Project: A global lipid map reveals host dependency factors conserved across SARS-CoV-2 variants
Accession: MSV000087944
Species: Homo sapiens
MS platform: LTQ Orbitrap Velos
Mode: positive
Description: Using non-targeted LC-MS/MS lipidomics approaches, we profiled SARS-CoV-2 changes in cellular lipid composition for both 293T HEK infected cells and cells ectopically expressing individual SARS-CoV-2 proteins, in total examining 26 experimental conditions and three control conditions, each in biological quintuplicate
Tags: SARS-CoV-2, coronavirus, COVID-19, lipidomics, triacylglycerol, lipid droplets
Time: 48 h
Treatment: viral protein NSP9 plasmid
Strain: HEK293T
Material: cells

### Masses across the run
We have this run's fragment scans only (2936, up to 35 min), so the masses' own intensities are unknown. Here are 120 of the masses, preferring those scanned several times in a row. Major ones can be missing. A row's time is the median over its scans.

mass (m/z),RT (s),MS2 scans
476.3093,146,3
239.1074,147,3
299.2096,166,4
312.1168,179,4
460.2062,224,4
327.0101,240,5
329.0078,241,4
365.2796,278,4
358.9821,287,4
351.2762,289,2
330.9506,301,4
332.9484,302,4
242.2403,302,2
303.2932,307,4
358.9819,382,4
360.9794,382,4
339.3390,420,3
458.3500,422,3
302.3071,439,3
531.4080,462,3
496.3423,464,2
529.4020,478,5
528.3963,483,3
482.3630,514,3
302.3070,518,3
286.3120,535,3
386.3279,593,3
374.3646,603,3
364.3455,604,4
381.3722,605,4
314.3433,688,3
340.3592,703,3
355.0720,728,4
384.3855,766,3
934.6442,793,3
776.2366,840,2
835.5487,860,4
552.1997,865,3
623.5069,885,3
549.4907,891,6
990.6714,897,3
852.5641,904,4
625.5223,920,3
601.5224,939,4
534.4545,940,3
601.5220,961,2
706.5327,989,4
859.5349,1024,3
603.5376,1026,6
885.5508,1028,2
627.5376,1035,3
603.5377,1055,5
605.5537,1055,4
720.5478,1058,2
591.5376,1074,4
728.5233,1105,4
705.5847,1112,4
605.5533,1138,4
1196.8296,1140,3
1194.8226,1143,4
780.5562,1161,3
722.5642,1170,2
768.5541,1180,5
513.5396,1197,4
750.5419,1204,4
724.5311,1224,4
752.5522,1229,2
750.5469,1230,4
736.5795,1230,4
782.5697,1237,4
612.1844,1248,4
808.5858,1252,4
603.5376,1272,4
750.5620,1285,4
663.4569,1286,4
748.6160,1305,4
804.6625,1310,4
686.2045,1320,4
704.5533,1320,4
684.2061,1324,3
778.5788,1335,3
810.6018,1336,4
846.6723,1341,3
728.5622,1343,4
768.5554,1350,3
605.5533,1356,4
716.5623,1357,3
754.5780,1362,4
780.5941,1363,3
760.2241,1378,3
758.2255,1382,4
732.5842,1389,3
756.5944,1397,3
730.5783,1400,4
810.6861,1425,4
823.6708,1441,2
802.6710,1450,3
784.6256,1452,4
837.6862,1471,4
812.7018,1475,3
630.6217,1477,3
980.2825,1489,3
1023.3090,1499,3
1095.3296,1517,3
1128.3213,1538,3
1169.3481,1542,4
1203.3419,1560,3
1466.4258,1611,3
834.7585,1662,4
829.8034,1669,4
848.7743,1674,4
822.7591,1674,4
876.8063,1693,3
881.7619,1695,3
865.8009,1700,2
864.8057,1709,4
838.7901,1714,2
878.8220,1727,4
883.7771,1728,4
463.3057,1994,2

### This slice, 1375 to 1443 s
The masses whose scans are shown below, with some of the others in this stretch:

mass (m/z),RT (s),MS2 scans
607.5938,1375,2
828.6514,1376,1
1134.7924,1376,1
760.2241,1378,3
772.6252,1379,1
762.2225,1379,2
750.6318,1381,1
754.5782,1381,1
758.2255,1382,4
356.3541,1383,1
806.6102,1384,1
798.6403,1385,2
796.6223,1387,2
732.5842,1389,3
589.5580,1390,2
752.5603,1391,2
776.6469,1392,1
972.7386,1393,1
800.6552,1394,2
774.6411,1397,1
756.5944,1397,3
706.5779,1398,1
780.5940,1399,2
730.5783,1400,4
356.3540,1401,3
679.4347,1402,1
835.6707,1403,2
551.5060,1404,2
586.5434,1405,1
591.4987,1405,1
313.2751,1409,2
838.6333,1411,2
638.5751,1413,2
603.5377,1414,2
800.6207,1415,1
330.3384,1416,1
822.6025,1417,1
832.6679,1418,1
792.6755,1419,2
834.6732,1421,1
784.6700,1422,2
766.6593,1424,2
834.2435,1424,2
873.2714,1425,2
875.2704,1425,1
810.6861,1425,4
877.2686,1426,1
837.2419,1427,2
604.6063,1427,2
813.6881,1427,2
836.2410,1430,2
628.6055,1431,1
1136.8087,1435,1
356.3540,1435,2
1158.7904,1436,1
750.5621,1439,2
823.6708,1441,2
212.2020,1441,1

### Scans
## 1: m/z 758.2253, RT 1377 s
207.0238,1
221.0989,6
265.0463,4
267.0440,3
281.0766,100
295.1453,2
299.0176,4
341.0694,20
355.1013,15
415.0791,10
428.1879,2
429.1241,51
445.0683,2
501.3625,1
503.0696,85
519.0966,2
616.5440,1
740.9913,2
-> Likely siloxane background ion. This scan alone may not settle the call.

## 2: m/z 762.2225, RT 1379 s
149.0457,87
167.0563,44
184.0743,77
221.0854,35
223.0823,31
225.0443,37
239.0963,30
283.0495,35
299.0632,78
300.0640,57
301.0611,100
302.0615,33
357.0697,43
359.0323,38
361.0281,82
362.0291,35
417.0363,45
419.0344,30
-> Fragments with one fitting formula: 149.0457 C5H9O5+. Formula: undetermined. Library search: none.

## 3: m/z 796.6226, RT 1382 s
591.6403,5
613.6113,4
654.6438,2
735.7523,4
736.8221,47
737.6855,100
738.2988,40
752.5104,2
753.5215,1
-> Tentative composition C44H88NNaO7P+. This scan alone may not settle the call. Some main peaks are unassigned, so the spectrum may be mixed.

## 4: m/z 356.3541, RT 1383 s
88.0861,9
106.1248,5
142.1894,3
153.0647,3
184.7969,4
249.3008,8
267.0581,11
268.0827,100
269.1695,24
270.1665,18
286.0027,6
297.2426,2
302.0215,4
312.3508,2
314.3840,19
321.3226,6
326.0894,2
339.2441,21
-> Tentative composition C22H46NO2+. Some main peaks are unassigned, so the spectrum may be mixed.

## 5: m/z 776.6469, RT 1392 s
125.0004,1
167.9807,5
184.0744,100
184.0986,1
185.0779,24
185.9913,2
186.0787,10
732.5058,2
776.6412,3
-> Likely the lipid PC O-36:1 (C44H88NO7P, [M+H]+). The selected precursor is its M+2 isotope peak.

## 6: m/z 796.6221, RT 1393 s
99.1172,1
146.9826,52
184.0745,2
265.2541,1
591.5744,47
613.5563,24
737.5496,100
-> Tentative composition C44H88NNaO7P+. Likely class: Glycerophospholipids.
Peaks:
146.9826: C2H5NaO4P+
591.5744: C39H75O3+
613.5563: C39H74NaO3+
737.5496: C41H79NaO7P+

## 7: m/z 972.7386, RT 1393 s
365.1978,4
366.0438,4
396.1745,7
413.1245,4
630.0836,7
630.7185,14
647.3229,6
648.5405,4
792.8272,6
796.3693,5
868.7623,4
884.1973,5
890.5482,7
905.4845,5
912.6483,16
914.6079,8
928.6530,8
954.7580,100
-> Composition C54H102NO13+; not identified further. This scan alone may not settle the call.

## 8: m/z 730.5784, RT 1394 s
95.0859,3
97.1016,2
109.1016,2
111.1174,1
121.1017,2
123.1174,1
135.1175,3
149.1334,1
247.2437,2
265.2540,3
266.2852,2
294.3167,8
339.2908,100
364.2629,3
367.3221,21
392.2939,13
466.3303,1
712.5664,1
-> Composition C41H81NO7P+; not identified further. Likely class: Glycerophospholipids.
Peaks:
294.3167: C20H40N+
339.2908: C21H39O3+
367.3221: C23H43O3+
392.2939: C20H43NO4P+

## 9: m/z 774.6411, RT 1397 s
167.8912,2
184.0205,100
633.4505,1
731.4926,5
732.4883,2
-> Tentative composition C44H89NO7P+. This scan alone may not settle the call. Some main peaks are unassigned, so the spectrum may be mixed.

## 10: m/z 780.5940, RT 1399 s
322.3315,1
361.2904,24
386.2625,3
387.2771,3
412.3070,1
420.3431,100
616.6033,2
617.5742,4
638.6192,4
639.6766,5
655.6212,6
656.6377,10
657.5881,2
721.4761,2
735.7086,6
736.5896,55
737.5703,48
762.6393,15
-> Tentative composition C45H83NO7P+. This scan alone may not settle the call.

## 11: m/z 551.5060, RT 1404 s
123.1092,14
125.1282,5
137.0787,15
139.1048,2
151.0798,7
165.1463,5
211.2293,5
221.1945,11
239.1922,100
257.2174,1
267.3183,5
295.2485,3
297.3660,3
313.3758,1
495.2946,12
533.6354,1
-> Composition C35H67O4+; not identified further. This scan alone may not settle the call. Some main peaks are unassigned, so the spectrum may be mixed.

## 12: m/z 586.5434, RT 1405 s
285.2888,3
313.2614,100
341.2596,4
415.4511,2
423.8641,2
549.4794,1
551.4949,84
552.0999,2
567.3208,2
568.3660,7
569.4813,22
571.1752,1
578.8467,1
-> Tentative composition C35H72NO5+.

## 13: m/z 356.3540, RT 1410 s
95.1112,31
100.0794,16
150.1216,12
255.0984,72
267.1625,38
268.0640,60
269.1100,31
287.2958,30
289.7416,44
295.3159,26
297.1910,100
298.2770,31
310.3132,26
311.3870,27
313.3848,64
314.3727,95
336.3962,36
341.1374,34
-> Composition C22H46NO2+; not identified further. Some main peaks are unassigned, so the spectrum may be mixed.

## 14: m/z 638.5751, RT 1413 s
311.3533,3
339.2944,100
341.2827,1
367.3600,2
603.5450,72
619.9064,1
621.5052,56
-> Tentative composition C39H76NO5+.

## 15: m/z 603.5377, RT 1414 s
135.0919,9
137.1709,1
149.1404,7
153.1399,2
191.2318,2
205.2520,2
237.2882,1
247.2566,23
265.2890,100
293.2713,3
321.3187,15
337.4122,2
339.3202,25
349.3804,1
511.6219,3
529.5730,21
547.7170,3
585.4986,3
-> Tentative composition C39H71O4+.

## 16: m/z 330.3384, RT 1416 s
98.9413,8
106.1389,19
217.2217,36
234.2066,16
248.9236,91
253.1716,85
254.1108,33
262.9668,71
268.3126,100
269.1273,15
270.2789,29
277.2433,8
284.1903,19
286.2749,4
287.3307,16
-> Composition C20H44NO2+; not identified further. Some main peaks are unassigned, so the spectrum may be mixed.

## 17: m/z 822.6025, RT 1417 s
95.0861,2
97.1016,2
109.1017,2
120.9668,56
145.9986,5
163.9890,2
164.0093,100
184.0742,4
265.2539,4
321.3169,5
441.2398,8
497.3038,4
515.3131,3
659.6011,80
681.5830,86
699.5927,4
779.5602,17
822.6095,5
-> C45H86NNaO8P+; most likely C45H86NO8P as [M+Na]+. No structure assigned. Likely class: Glycerophospholipids.
Peaks:
145.9986: C2H6NNaO3P+
164.0093: C2H8NNaO4P+
321.3169: C22H41O+
441.2398: C21H39NaO6P+
659.6011: C43H79O4+
681.5830: C43H78NaO4+
779.5602: C43H81NaO8P+
822.6095: precursor

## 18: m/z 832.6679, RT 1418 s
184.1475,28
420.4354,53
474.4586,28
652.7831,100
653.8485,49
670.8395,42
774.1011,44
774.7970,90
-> Tentative composition C48H91NNaO8+. This ion alone may not settle the call.

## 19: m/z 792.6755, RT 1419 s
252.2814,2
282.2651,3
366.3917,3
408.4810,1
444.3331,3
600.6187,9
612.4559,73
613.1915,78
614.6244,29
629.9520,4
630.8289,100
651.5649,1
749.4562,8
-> Composition C48H90NO7+; not identified further. This scan alone may not settle the call. Some main peaks are unassigned, so the spectrum may be mixed.

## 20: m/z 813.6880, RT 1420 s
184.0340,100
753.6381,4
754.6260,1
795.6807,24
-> Tentative composition C47H94N2O6P+. This scan alone may not settle the call. Some main peaks are unassigned, so the spectrum may be mixed.

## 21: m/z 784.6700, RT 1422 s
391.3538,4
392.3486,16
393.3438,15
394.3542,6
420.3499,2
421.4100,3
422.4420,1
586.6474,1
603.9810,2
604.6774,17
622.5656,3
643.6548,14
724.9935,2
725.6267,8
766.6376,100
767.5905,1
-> Likely the lipid HexCer 40:1;O2 (C46H89NO8, [M+H]+). This scan alone may not settle the call.
Peaks:
604.6774: C42H86N+
766.6376: C46H86O8+•

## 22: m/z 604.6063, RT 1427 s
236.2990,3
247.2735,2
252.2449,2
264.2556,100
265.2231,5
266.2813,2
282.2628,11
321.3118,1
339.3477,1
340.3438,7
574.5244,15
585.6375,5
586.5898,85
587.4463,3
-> Composition C40H78NO2+; not identified further. This scan alone may not settle the call. Some main peaks are unassigned, so the spectrum may be mixed.

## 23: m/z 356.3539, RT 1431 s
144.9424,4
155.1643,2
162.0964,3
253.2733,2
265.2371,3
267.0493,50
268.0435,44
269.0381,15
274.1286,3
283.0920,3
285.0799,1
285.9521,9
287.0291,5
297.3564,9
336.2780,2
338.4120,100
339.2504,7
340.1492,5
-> Tentative composition C22H46NO2+. Some main peaks are unassigned, so the spectrum may be mixed.

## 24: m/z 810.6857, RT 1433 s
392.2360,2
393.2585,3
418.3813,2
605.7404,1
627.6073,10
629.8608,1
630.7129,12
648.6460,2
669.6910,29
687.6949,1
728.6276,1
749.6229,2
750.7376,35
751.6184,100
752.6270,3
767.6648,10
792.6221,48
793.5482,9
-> Tentative composition C48H92NO8+. This scan alone may not settle the call. Some main peaks are unassigned, so the spectrum may be mixed.

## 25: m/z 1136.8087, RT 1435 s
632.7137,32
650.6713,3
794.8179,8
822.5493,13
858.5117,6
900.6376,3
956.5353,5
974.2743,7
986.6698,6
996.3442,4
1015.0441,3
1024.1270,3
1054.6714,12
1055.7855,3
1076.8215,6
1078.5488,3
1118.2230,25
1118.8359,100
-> Tentative composition C60H114NO18+. This scan alone may not settle the call. Some main peaks are unassigned, so the spectrum may be mixed.

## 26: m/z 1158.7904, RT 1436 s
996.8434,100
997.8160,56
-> Tentative composition C60H113NNaO18+. This ion alone may not settle the call.

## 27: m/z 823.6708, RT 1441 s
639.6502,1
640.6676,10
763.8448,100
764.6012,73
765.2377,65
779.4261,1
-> Composition C46H93N2NaO6P+; not identified further. This scan alone may not settle the call. Some main peaks are unassigned, so the spectrum may be mixed.

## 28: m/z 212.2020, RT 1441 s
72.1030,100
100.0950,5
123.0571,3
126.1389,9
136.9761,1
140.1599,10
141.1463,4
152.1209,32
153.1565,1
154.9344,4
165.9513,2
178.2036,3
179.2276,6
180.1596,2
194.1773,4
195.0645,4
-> Tentative composition C13H26NO+. This scan alone may not settle the call. Some main peaks are unassigned, so the spectrum may be mixed.

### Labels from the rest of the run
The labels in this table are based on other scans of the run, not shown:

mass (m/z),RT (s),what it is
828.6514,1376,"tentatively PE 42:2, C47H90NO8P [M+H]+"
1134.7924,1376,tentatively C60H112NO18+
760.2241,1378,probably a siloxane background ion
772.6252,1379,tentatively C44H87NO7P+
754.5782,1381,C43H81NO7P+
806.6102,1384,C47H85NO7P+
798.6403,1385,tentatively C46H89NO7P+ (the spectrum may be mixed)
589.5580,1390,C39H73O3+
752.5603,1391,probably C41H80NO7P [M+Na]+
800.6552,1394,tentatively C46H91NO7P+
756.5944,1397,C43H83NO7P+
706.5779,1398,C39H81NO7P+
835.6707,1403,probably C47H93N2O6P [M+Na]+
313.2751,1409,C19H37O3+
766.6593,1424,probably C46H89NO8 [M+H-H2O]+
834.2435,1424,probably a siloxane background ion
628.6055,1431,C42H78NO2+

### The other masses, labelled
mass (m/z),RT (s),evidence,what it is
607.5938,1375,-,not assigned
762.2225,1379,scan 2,not assigned
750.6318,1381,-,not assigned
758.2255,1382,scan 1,probably a siloxane background ion
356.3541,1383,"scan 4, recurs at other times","tentatively C22H46NO2+ (the spectrum may be mixed) (perhaps background, or a peak's tail)"
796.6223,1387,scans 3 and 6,tentatively C44H88NNaO7P+ (the spectrum may be mixed)
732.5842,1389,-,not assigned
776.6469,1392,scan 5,perhaps an isotope peak of C44H89NO7P+
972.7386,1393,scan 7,probably C54H102NO13+
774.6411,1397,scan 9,tentatively C44H89NO7P+ (the spectrum may be mixed)
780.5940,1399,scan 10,tentatively C45H83NO7P+
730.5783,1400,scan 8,C41H81NO7P+
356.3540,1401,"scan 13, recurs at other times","probably C22H46NO2+ (the spectrum may be mixed) (perhaps background, or a peak's tail)"
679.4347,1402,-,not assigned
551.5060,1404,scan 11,probably C35H67O4+ (the spectrum may be mixed)
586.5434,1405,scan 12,tentatively C35H72NO5+
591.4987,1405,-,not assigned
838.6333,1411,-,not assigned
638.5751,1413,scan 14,tentatively C39H76NO5+
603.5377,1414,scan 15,tentatively C39H71O4+
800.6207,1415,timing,probably [M+H]+ of the molecule that gives 822.6025 (C45H86NO8P)
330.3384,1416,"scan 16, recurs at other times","probably C20H44NO2+ (the spectrum may be mixed) (perhaps background, or a peak's tail)"
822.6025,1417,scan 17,probably C45H86NO8P [M+Na]+
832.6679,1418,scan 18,tentatively C48H91NNaO8+
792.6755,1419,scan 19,probably C48H90NO7+ (the spectrum may be mixed)
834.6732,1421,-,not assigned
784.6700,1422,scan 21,"likely HexCer 40:1;O2, C46H89NO8 [M+H]+"
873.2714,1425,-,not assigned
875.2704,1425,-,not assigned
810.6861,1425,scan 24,tentatively C48H92NO8+ (the spectrum may be mixed)
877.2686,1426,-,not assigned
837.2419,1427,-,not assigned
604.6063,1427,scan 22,probably C40H78NO2+ (the spectrum may be mixed)
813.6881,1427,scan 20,tentatively C47H94N2O6P+ (the spectrum may be mixed)
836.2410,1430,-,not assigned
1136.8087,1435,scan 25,tentatively C60H114NO18+ (the spectrum may be mixed)
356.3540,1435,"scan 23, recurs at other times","tentatively C22H46NO2+ (the spectrum may be mixed) (perhaps background, or a peak's tail)"
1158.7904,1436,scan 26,tentatively C60H113NNaO18+
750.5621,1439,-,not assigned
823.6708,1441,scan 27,probably C46H93N2NaO6P+ (the spectrum may be mixed)
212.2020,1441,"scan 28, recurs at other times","tentatively C13H26NO+ (the spectrum may be mixed) (perhaps background, or a peak's tail)"

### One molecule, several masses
- At 1417 s, 2 masses probably come from one molecule, C45H86NO8P: 822.6025 [M+Na]+ and 800.6207 [M+H]+.